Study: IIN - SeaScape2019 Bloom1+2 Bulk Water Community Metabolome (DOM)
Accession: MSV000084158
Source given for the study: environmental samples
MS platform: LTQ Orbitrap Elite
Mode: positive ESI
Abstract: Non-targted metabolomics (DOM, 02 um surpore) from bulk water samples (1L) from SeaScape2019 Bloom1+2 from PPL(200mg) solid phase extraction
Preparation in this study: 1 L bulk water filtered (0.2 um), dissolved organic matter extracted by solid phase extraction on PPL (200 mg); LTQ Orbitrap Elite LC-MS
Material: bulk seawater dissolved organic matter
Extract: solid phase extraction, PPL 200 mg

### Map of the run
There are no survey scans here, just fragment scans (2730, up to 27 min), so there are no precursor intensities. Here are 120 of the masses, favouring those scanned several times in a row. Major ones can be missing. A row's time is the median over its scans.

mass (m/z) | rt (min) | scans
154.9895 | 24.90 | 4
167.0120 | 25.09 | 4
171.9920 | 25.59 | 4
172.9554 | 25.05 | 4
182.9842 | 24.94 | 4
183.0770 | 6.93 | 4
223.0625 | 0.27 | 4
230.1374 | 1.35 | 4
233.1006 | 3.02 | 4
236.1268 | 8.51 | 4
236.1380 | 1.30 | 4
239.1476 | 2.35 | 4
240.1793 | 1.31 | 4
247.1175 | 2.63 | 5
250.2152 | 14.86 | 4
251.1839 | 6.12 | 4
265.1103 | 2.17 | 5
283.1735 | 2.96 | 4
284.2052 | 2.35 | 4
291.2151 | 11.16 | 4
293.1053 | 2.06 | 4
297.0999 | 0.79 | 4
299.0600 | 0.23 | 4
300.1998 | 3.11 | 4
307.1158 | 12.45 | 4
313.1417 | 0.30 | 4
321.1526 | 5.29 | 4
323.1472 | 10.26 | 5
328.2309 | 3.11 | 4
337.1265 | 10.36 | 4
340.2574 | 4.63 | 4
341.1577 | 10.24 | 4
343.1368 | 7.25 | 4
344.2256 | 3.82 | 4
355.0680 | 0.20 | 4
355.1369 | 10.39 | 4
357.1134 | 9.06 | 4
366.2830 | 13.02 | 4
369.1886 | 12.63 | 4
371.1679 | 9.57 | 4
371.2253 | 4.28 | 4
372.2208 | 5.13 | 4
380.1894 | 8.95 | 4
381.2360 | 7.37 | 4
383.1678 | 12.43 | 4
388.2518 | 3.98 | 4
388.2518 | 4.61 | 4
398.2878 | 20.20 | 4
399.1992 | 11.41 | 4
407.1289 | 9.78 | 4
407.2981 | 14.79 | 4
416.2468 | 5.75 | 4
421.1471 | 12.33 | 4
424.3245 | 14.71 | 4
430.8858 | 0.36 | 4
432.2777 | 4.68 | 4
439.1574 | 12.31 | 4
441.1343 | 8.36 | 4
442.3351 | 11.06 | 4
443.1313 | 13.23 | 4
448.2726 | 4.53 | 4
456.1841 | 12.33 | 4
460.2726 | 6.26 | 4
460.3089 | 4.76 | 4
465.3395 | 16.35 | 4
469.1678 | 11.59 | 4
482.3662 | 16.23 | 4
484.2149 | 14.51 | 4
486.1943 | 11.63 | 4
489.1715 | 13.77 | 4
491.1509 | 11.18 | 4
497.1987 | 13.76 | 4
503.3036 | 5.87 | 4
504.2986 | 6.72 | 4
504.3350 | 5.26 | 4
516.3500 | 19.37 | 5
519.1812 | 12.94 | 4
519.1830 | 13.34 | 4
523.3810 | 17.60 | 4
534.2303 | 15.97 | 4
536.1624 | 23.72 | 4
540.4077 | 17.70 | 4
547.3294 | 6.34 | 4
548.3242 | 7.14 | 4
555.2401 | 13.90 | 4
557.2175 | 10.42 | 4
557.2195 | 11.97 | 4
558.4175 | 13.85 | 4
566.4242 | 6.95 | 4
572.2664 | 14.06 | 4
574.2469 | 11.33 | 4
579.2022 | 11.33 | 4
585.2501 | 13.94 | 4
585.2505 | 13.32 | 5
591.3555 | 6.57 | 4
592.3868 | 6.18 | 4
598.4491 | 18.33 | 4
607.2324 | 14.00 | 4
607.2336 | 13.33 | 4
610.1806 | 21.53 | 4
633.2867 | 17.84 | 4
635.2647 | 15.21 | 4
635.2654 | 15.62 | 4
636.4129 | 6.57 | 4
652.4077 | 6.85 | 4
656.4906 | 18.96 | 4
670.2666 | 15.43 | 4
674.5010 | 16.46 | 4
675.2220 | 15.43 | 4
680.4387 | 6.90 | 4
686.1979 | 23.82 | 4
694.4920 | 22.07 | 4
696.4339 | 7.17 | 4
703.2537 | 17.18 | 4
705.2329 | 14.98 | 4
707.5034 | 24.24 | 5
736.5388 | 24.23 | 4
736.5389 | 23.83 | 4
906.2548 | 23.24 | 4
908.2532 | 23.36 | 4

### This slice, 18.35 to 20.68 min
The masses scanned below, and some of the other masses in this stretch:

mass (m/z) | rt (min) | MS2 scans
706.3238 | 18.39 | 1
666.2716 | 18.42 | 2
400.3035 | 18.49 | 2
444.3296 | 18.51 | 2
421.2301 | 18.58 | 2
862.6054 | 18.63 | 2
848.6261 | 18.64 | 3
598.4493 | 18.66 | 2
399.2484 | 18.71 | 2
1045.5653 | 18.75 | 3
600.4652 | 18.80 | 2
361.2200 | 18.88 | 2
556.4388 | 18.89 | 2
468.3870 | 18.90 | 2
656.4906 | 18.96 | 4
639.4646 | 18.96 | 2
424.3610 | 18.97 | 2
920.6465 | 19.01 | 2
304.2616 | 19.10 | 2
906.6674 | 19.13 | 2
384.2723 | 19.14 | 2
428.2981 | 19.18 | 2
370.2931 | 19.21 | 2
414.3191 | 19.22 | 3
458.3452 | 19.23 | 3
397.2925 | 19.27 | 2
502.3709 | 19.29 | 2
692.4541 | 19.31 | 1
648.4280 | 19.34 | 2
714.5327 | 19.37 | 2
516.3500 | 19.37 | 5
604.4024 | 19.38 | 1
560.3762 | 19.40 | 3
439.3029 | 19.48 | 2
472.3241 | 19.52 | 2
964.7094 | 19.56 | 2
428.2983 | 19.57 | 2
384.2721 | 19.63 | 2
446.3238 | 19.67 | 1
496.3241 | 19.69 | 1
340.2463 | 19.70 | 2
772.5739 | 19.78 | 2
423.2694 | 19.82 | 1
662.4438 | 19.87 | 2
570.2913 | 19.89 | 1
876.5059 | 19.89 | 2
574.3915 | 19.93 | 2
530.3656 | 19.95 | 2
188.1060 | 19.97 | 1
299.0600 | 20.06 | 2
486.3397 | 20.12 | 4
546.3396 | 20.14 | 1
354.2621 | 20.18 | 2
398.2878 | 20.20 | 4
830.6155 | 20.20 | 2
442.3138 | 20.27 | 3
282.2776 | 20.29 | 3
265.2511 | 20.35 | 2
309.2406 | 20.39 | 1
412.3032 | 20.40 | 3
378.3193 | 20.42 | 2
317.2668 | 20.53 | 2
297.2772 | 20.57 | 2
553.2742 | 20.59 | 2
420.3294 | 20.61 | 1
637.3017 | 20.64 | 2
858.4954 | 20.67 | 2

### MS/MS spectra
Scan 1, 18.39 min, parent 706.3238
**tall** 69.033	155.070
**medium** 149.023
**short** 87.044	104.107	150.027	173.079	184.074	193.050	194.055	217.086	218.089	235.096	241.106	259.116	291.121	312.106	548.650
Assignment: Likely formula C32H48O16 ([M+NH4]+, ion C32H52NO16+). This ion alone may not settle the call. (p = 0.82).
Peak assignments: 69.033: C4H5O+; 87.044: C4H7O2+; 149.023: C8H5O3+; 155.070: C8H11O3+; 193.050: C10H9O4+; 241.106: C12H17O5+; 259.116: C12H19O6+

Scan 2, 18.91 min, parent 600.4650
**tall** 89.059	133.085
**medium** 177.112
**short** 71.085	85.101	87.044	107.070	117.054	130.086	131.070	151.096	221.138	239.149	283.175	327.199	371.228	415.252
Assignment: [M+NH4]+ of C30H62O10; probably Polidocanol, CCCCCCCCCCCCOCCOCCOCCOCCOCCOCCOCCOCCOCCO or a near isomer. (p = 0.86). Class: Organooxygen compounds.
Peak assignments: 89.059: C4H9O2+; 107.070: C4H11O3+; 117.054: C5H9O3+; 133.085: C6H13O3+; 177.112: C8H17O4+; 415.252: C18H39O10+

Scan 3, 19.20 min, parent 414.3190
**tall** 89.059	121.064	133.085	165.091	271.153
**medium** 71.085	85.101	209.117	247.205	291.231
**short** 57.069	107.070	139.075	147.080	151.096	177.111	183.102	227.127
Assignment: Ion formula C23H44NO5+; adduct and structure open. (p = 1.00).
Peak assignments: 57.069: C4H9+; 71.085: C5H11+; 85.101: C6H13+; 107.070: C4H11O3+; 121.064: C8H9O+; 139.075: C8H11O2+; 147.080: C10H11O+; 165.091: C10H13O2+; 183.102: C10H15O3+; 209.117: C12H17O3+; 227.127: C12H19O4+; 271.153: C14H23O5+

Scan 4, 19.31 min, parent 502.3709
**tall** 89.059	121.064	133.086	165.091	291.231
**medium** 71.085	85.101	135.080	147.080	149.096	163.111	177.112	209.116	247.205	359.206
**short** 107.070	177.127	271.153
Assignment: Ion formula C27H52NO7+; adduct and structure open. (p = 1.00). Class: Benzene and substituted derivatives.
Peak assignments: 71.085: C5H11+; 85.101: C6H13+; 107.070: C4H11O3+; 121.064: C8H9O+; 135.080: C9H11O+; 147.080: C10H11O+; 149.096: C10H13O+; 163.111: C11H15O+; 165.091: C10H13O2+; 177.127: C12H17O+; 209.116: C12H17O3+; 247.205: C17H27O+; 271.153: C14H23O5+; 359.206: C18H31O7+

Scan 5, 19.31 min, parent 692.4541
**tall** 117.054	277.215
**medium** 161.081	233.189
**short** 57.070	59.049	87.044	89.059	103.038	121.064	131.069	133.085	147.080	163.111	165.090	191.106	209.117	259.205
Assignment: Likely formula C35H62O12 ([M+NH4]+, ion C35H66NO12+). (p = 0.99). Class: Benzene and substituted derivatives.
Peak assignments: 59.049: C3H7O+; 87.044: C4H7O2+; 89.059: C4H9O2+; 117.054: C5H9O3+; 121.064: C8H9O+; 133.085: C6H13O3+; 147.080: C10H11O+; 161.081: C7H13O4+; 165.090: C10H13O2+; 233.189: C16H25O+; 277.215: C18H29O2+
Structure candidates for C35H62O12 [M+NH4]+, most likely first: COC(=O)COCCOCCOCCOCCOCCOCCOCCOCCOCCOc1ccc(C(C)(C)CC(C)(C)C)cc1 (in silico): 0.20; CCCCCCCCc1ccc(OCCOCCOCCOCCOCCOCCOCCOCCOCCOCC(=O)OC)cc1: 0.06; none of these: 0.74

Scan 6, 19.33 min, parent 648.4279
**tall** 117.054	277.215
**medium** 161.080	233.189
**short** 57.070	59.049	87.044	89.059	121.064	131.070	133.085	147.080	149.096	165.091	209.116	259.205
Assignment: Likely formula C33H58O11 ([M+NH4]+, ion C33H62NO11+). (p = 0.99). Class: Benzene and substituted derivatives.
Peak assignments: 59.049: C3H7O+; 87.044: C4H7O2+; 89.059: C4H9O2+; 117.054: C5H9O3+; 121.064: C8H9O+; 133.085: C6H13O3+; 147.080: C10H11O+; 161.080: C7H13O4+; 165.091: C10H13O2+; 233.189: C16H25O+; 277.215: C18H29O2+
Structure candidates for C33H58O11 [M+NH4]+, most likely first: COC(=O)COCCOCCOCCOCCOCCOCCOCCOCCOc1ccc(C(C)(C)CC(C)(C)C)cc1 (in silico): 0.19; CCCCCCCCc1ccc(OCCOCCOCCOCCOCCOCCOCCOCCOCC(=O)OC)cc1: 0.04; none of these: 0.77

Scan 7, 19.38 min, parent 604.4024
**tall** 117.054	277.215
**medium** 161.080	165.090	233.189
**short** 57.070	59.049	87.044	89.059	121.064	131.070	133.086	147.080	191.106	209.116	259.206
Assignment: Likely formula C31H54O10 ([M+NH4]+, ion C31H58NO10+). (p = 1.00). Class: Benzene and substituted derivatives.
Peak assignments: 57.070: C4H9+; 59.049: C3H7O+; 87.044: C4H7O2+; 117.054: C5H9O3+; 121.064: C8H9O+; 133.086: C6H13O3+; 147.080: C10H11O+; 161.080: C7H13O4+; 165.090: C10H13O2+; 233.189: C16H25O+; 277.215: C18H29O2+
Structure candidates for C31H54O10 [M+NH4]+, most likely first: COC(=O)COCCOCCOCCOCCOCCOCCOCCOc1ccc(C(C)(C)CC(C)(C)C)cc1 (in silico): 0.17; CCCCCCCCc1ccc(OCCOCCOCCOCCOCCOCCOCCOCC(=O)OC)cc1: 0.10; none of these: 0.73

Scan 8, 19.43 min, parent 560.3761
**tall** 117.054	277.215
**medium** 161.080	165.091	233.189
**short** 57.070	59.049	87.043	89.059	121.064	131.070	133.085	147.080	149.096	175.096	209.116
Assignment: Likely formula C29H50O9 ([M+NH4]+, ion C29H54NO9+). (p = 0.99). Class: Benzene and substituted derivatives.
Peak assignments: 57.070: C4H9+; 59.049: C3H7O+; 87.043: C4H7O2+; 117.054: C5H9O3+; 121.064: C8H9O+; 147.080: C10H11O+; 161.080: C7H13O4+; 165.091: C10H13O2+; 233.189: C16H25O+; 277.215: C18H29O2+
Structure candidates for C29H50O9 [M+NH4]+, most likely first: COC(=O)COCCOCCOCCOCCOCCOCCOc1ccc(C(C)(C)CC(C)(C)C)cc1 (in silico): 0.22; CCCCCCCCc1ccc(OCCOCCOCCOCCOCCOCCOCC(=O)OC)cc1: 0.04; none of these: 0.74

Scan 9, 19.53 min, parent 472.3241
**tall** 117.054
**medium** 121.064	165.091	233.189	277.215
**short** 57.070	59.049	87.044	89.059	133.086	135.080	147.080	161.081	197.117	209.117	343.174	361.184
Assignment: Likely formula C25H42O7 ([M+NH4]+, ion C25H46NO7+). (p = 0.99). Class: Benzene and substituted derivatives.
Peak assignments: 117.054: C5H9O3+; 121.064: C8H9O+; 147.080: C10H11O+; 161.081: C7H13O4+; 165.091: C10H13O2+; 197.117: C11H17O3+; 209.117: C12H17O3+; 233.189: C16H25O+; 277.215: C18H29O2+
Structure candidates for C25H42O7 [M+NH4]+, most likely first: COC(=O)COCCOCCOCCOCCOc1ccc(C(C)(C)CC(C)(C)C)cc1 (in silico): 0.21; CCCCCCCCc1ccc(OCCOCCOCCOCCOCC(=O)OC)cc1: 0.04; none of these: 0.75

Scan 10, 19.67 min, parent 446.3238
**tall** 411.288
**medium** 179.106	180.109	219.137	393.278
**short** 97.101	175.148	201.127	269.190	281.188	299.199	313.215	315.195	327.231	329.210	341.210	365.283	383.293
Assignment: Likely formula C27H40O4 ([M+NH4]+, ion C27H44NO4+). (p = 0.99).
Peak assignments: 97.101: C7H13+; 175.148: C13H19+; 179.106: C11H15O2+; 201.127: C14H17O+; 219.137: C14H19O2+; 269.190: C19H25O+; 313.215: C21H29O2+; 315.195: C20H27O3+; 365.283: C26H37O+; 383.293: C26H39O2+; 393.278: C27H37O2+; 411.288: C27H39O3+

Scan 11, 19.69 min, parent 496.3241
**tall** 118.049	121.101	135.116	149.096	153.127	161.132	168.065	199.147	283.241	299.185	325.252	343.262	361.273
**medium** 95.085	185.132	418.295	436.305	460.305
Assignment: Ion formula C27H46NO7+; adduct and structure open. (p = 0.98).
Peak assignments: 95.085: C7H11+; 118.049: C4H8NO3+; 121.101: C9H13+; 135.116: C10H15+; 149.096: C10H13O+; 153.127: C10H17O+; 161.132: C12H17+; 168.065: C8H10NO3+; 185.132: C14H17+; 199.147: C15H19+; 283.241: C21H31+; 299.185: C16H27O5+; 343.262: C23H35O2+; 361.273: C23H37O3+; 418.295: C25H40NO4+; 436.305: C25H42NO5+; 460.305: C27H42NO5+

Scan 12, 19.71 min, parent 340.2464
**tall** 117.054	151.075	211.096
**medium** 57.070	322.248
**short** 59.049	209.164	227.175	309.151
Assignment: Likely formula C19H30O4 ([M+NH4]+, ion C19H34NO4+). (p = 0.98). Class: Benzene and substituted derivatives.
Peak assignments: 57.070: C4H9+; 117.054: C5H9O3+; 151.075: C9H11O2+; 211.096: C11H15O4+
Structure candidates for C19H30O4 [M+NH4]+, most likely first: COC(=O)COCCOc1ccc(C(C)(C)CC(C)(C)C)cc1 (in silico): 0.07; methyl 2-[2-[4-(2-methylheptan-2-yl)phenoxy]ethoxy]acetate, CCCCCC(C)(C)c1ccc(OCCOCC(=O)OC)cc1: 0.03; none of these: 0.90

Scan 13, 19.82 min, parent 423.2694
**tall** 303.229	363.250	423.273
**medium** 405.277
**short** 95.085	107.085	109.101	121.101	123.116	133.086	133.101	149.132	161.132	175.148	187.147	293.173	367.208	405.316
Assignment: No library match. Formula candidates: C22H38F3O4+, score 0.18. Losses from the precursor: C4H8 to 367.208, C2H4O2 to 363.250. Fragments with one fitting formula: 161.132 C12H17+, 149.132 C11H17+, 133.101 C10H13+, 133.086 C6H13O3+, 123.116 C9H15+, 121.101 C9H13+, 109.101 C8H13+, 107.085 C8H11+, 95.085 C7H11+.

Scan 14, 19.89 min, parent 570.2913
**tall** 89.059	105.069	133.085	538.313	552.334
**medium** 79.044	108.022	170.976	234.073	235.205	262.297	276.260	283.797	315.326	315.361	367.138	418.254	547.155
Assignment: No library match. No formula scored well. Fragments with one fitting formula: 133.085 C6H13O3+, 105.069 C8H9+, 89.059 C4H9O2+.

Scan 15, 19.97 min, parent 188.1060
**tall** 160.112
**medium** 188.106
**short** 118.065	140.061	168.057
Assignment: Ion formula C12H14NO+; adduct and structure open. (p = 0.99).
Peak assignments: 160.112: C11H14N+; 188.106: C12H14NO+ precursor

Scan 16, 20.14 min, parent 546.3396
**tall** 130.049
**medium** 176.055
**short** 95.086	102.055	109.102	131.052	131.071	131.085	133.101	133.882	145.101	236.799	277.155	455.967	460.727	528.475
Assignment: Tentative composition C31H48NO7+. (p = 0.81).
Peak assignments: 102.055: C4H8NO2+; 130.049: C5H8NO3+; 133.101: C10H13+; 176.055: C6H10NO5+

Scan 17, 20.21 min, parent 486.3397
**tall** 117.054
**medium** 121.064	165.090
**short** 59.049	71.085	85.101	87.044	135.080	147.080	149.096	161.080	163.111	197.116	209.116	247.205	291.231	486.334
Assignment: [M+NH4]+ of C26H44O7; a weak lead is CCCCCCCCCc1ccc(OCCOCCOCCOCCOCC(=O)OC)cc1 or something close to it. (p = 0.51).
Peak assignments: 71.085: C5H11+; 85.101: C6H13+; 117.054: C5H9O3+; 121.064: C8H9O+; 135.080: C9H11O+; 149.096: C10H13O+; 161.080: C7H13O4+; 165.090: C10H13O2+; 197.116: C11H17O3+; 209.116: C12H17O3+; 291.231: C19H31O2+

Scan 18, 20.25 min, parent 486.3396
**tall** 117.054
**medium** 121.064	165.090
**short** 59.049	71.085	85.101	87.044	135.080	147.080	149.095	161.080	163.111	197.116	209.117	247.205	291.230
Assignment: [M+NH4]+ of C26H44O7; a weak lead is CCCCCCCCCc1ccc(OCCOCCOCCOCCOCC(=O)OC)cc1 or something close to it. (p = 0.52).
Peak assignments: 71.085: C5H11+; 85.101: C6H13+; 117.054: C5H9O3+; 121.064: C8H9O+; 135.080: C9H11O+; 147.080: C10H11O+; 149.095: C10H13O+; 161.080: C7H13O4+; 163.111: C11H15O+; 165.090: C10H13O2+; 209.117: C12H17O3+; 291.230: C19H31O2+
Structure candidates for C26H44O7 [M+NH4]+, most likely first: CCCCCCCCCc1ccc(OCCOCCOCCOCCOCC(=O)OC)cc1: 0.27; none of these: 0.73

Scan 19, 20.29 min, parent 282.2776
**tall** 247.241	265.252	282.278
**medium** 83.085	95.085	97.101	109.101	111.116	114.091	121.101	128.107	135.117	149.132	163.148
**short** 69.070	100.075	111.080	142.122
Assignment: A weak lead: FA 18:1 amide, C18H35NO, [M+H]+. (p = 0.51).
Peak assignments: 69.070: C5H9+; 83.085: C6H11+; 95.085: C7H11+; 97.101: C7H13+; 100.075: C5H10NO+; 109.101: C8H13+; 111.080: C7H11O+; 111.116: C8H15+; 114.091: C6H12NO+; 121.101: C9H13+; 128.107: C7H14NO+; 135.117: C10H15+; 142.122: C8H16NO+; 149.132: C11H17+; 247.241: C18H31+; 265.252: C18H33O+; 282.278: C18H36NO+ precursor

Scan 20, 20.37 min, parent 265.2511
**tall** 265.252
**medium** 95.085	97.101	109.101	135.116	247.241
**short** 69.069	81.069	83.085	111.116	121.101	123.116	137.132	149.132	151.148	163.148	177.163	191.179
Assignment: Comes out with scan 19, and together they fit one molecule, C18H35NO, as [M+H]+ there and [M+H-NH3]+ here. From this scan alone: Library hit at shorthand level: FA 18:1 | C18H34O2 | [M+H-H2O]+.
Peak assignments: 69.069: C5H9+; 81.069: C6H9+; 83.085: C6H11+; 95.085: C7H11+; 97.101: C7H13+; 109.101: C8H13+; 111.116: C8H15+; 121.101: C9H13+; 123.116: C9H15+; 135.116: C10H15+; 137.132: C10H17+; 149.132: C11H17+; 151.148: C11H19+; 163.148: C12H19+; 177.163: C13H21+; 191.179: C14H23+; 247.241: C18H31+; 265.252: C18H33O+ precursor

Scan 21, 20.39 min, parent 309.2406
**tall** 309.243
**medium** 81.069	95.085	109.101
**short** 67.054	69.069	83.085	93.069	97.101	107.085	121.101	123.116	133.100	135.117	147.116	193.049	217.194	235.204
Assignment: A weak lead: MG 16:2, C19H34O4, [M+H-H2O]+. (p = 0.56).
Peak assignments: 67.054: C5H7+; 69.069: C5H9+; 81.069: C6H9+; 83.085: C6H11+; 93.069: C7H9+; 95.085: C7H11+; 97.101: C7H13+; 107.085: C8H11+; 109.101: C8H13+; 121.101: C9H13+; 123.116: C9H15+; 133.100: C10H13+; 135.117: C10H15+; 147.116: C11H15+; 217.194: C16H25+; 235.204: C16H27O+; 309.243: C19H33O3+ precursor

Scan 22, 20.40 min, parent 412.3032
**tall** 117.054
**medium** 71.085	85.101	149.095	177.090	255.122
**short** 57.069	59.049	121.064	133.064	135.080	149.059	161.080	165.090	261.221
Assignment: Ion formula C23H42NO5+; adduct and structure open. (p = 0.99).
Peak assignments: 71.085: C5H11+; 85.101: C6H13+; 117.054: C5H9O3+; 121.064: C8H9O+; 133.064: C9H9O+; 135.080: C9H11O+; 149.095: C10H13O+; 165.090: C10H13O2+; 177.090: C11H13O2+; 255.122: C13H19O5+; 261.221: C18H29O+

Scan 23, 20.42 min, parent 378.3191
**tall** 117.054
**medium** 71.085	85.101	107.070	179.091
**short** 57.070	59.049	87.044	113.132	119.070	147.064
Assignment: [M+NH4]+ of C20H40O5; a weak lead is methyl 2-[2-(2-tridecoxyethoxy)ethoxy]acetate, CCCCCCCCCCCCCOCCOCCOCC(=O)OC or something close to it. (p = 0.53).
Peak assignments: 57.070: C4H9+; 71.085: C5H11+; 85.101: C6H13+; 107.070: C4H11O3+; 117.054: C5H9O3+; 179.091: C7H15O5+

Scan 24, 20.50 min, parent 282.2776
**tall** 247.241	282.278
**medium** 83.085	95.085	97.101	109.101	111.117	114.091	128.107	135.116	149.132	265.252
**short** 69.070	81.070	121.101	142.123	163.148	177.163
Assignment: A weak lead: FA 18:1 amide, C18H35NO, [M+H]+. (p = 0.51).
Peak assignments: 69.070: C5H9+; 81.070: C6H9+; 83.085: C6H11+; 95.085: C7H11+; 97.101: C7H13+; 109.101: C8H13+; 111.117: C8H15+; 114.091: C6H12NO+; 121.101: C9H13+; 128.107: C7H14NO+; 135.116: C10H15+; 142.123: C8H16NO+; 149.132: C11H17+; 247.241: C18H31+; 265.252: C18H33O+; 282.278: C18H36NO+ precursor

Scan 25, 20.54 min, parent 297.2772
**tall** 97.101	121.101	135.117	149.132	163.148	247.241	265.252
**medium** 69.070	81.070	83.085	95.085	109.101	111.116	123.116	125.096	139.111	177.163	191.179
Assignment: Likely formula C19H36O2 ([M+H]+, ion C19H37O2+). (p = 0.84). Class: Fatty Acyls.
Peak assignments: 69.070: C5H9+; 81.070: C6H9+; 83.085: C6H11+; 95.085: C7H11+; 97.101: C7H13+; 109.101: C8H13+; 111.116: C8H15+; 121.101: C9H13+; 123.116: C9H15+; 125.096: C8H13O+; 135.117: C10H15+; 139.111: C9H15O+; 149.132: C11H17+; 163.148: C12H19+; 247.241: C18H31+; 265.252: C18H33O+

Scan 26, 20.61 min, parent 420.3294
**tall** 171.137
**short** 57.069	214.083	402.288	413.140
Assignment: Ion formula C22H46NO6+; adduct and structure open. (p = 0.97).
Peak assignments: 171.137: C10H19O2+

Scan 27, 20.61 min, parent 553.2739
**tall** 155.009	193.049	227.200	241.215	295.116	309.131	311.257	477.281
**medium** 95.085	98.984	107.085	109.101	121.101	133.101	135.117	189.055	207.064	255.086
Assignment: Tentative composition C30H42NaO8+. (p = 0.69).
Peak assignments: 95.085: C7H11+; 107.085: C8H11+; 109.101: C8H13+; 121.101: C9H13+; 133.101: C10H13+; 135.117: C10H15+; 189.055: C11H9O3+; 193.049: C10H9O4+; 207.064: C11H11O4+; 227.200: C14H27O2+; 241.215: C15H29O2+; 255.086: C12H15O6+; 295.116: C15H19O6+; 309.131: C16H21O6+; 311.257: C19H35O3+
Structure candidates for C30H42O8 [M+Na]+, most likely first: Proscillaridin, CC1OC(OC2C=C3CCC4C(CCC5(C)C(c6ccc(=O)oc6)CCC45O)C3(C)CC2)C(O)C(O)C1O: 0.25; CC12CCC(OC3OC(CO)C(O)C(O)C3O)C=C1CCC1C2CCC2(C)C(c3ccc(=O)oc3)CCC12: 0.05; none of these: 0.70

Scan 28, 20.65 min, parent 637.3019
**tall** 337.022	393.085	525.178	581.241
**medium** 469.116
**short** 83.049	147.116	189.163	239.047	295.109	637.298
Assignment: [M+H]+ of C33H50O8P2; best candidate, uncertain: CC(C)(C)c1ccc(OP2(=O)OCC3(CO2)COP(=O)(Oc2ccc(C(C)(C)C)cc2C(C)(C)C)OC3)c(C(C)(C)C)c1. (p = 0.65). Class: Organic phosphoric acids and derivatives.
Peak assignments: 147.116: C11H15+; 239.047: C11H12O4P+; 295.109: C15H20O4P+; 337.022: C11H15O8P2+; 393.085: C15H23O8P2+; 469.116: C21H27O8P2+; 525.178: C25H35O8P2+; 581.241: C29H43O8P2+; 637.298: C33H51O8P2+ precursor
Structure candidates for C33H50O8P2 [M+H]+, most likely first: CC(C)(C)c1ccc(OP2(=O)OCC3(CO2)COP(=O)(Oc2ccc(C(C)(C)C)cc2C(C)(C)C)OC3)c(C(C)(C)C)c1: 0.65; none of these: 0.35

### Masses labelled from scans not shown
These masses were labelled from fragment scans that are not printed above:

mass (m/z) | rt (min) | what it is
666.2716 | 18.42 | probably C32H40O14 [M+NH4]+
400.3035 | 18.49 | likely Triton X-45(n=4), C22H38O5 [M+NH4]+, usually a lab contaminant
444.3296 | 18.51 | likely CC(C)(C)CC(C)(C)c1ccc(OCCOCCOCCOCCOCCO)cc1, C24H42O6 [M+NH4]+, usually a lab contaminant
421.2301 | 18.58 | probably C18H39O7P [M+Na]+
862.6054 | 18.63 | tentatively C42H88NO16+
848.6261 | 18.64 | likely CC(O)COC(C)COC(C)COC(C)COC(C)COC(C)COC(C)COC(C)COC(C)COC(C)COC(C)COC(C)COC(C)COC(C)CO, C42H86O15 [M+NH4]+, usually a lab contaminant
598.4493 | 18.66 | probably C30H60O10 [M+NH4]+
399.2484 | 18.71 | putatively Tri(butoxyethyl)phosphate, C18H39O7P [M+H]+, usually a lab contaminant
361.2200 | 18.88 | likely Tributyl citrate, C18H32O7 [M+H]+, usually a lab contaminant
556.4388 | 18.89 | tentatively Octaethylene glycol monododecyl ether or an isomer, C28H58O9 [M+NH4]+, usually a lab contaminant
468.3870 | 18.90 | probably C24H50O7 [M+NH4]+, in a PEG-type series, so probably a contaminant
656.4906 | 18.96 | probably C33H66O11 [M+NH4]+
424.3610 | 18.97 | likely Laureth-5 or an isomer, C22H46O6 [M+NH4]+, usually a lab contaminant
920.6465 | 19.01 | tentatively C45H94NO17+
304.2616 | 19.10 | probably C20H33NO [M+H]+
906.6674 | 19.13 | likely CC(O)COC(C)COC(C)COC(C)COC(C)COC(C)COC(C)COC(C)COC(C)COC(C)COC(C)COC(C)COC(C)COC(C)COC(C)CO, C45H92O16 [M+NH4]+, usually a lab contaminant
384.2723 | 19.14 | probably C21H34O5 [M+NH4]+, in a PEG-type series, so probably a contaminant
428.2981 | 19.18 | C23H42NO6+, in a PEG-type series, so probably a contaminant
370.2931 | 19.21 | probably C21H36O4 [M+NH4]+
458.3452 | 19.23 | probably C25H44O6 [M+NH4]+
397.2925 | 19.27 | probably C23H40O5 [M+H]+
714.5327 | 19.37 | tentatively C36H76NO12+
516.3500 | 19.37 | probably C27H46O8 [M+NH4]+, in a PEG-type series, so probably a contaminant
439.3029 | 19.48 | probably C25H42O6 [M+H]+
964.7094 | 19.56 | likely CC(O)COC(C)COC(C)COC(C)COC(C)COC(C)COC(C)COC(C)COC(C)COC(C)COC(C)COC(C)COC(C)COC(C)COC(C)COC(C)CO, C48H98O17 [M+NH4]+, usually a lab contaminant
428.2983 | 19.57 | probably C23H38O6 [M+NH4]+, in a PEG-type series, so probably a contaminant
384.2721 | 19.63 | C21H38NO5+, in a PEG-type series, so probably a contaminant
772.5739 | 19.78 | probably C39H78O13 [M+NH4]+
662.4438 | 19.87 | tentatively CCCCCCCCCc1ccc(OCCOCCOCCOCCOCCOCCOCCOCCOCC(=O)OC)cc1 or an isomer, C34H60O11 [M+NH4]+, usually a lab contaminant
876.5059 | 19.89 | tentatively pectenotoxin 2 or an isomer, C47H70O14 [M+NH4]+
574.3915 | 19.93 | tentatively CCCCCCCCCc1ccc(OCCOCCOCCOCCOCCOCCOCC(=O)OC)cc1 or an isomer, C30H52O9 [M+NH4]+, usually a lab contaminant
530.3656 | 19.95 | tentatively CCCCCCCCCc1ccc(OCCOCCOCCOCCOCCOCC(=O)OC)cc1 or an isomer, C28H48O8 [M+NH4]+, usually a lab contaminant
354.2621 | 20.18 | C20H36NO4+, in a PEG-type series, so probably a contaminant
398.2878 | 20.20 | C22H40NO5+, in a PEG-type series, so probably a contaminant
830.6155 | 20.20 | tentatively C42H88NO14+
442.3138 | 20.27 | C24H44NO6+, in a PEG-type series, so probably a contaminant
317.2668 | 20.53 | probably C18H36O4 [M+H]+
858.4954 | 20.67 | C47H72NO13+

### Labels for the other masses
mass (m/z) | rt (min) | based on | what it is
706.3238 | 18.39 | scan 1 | probably C32H48O16 [M+NH4]+
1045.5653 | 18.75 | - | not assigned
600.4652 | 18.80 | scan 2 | likely Polidocanol or an isomer, C30H62O10 [M+NH4]+, usually a lab contaminant
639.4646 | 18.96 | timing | probably [M+H]+ of the molecule that gives 656.4906 (C33H66O11)
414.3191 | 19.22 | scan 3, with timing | probably [M+NH4]+ of the molecule that gives 397.2925 (C23H40O5)
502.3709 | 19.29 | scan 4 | C27H52NO7+
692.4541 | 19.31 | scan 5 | probably C35H62O12 [M+NH4]+, in a PEG-type series, so probably a contaminant
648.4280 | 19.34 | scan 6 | probably C33H58O11 [M+NH4]+, in a PEG-type series, so probably a contaminant
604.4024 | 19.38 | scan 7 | probably C31H54O10 [M+NH4]+, in a PEG-type series, so probably a contaminant
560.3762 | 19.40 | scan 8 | probably C29H50O9 [M+NH4]+, in a PEG-type series, so probably a contaminant
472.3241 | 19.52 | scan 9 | probably C25H42O7 [M+NH4]+, in a PEG-type series, so probably a contaminant
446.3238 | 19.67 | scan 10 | probably C27H40O4 [M+NH4]+
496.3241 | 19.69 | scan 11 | C27H46NO7+
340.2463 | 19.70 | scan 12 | probably C19H30O4 [M+NH4]+, in a PEG-type series, so probably a contaminant
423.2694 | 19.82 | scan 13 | not assigned
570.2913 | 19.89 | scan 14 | not assigned
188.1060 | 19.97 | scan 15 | C12H14NO+
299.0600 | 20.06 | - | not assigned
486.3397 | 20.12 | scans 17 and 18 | tentatively CCCCCCCCCc1ccc(OCCOCCOCCOCCOCC(=O)OC)cc1 or an isomer, C26H44O7 [M+NH4]+, usually a lab contaminant
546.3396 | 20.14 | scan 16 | tentatively C31H48NO7+
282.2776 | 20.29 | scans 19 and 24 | tentatively FA 18:1 amide, C18H35NO [M+H]+, usually a lab contaminant
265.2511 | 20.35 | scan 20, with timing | putatively FA 18:1, C18H34O2 [M+H-H2O]+, though it may just be [M+H-NH3]+ of the molecule that gives 282.2776 (tentatively FA 18:1 amide), usually a lab contaminant
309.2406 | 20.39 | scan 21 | tentatively MG 16:2, C19H34O4 [M+H-H2O]+
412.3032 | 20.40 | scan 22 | C23H42NO5+
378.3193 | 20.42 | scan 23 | tentatively methyl 2-[2-(2-tridecoxyethoxy)ethoxy]acetate or an isomer, C20H40O5 [M+NH4]+, usually a lab contaminant
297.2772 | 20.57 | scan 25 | probably C19H36O2 [M+H]+
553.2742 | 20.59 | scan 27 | tentatively C30H42NaO8+
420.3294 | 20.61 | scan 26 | C22H46NO6+
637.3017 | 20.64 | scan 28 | tentatively CC(C)(C)c1ccc(OP2(=O)OCC3(CO2)COP(=O)(Oc2ccc(C(C)(C)C)cc2C(C)(C)C)OC3)c(C(C)(C)C)c1, C33H50O8P2 [M+H]+, usually a lab contaminant

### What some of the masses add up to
- At 18.96 min, 2 masses probably come from one molecule, C33H66O11: 656.4906 [M+NH4]+ and 639.4646 [M+H]+.
- At 19.27 min, 2 masses probably come from one molecule, C23H40O5: 397.2925 [M+H]+ and 414.3191 [M+NH4]+.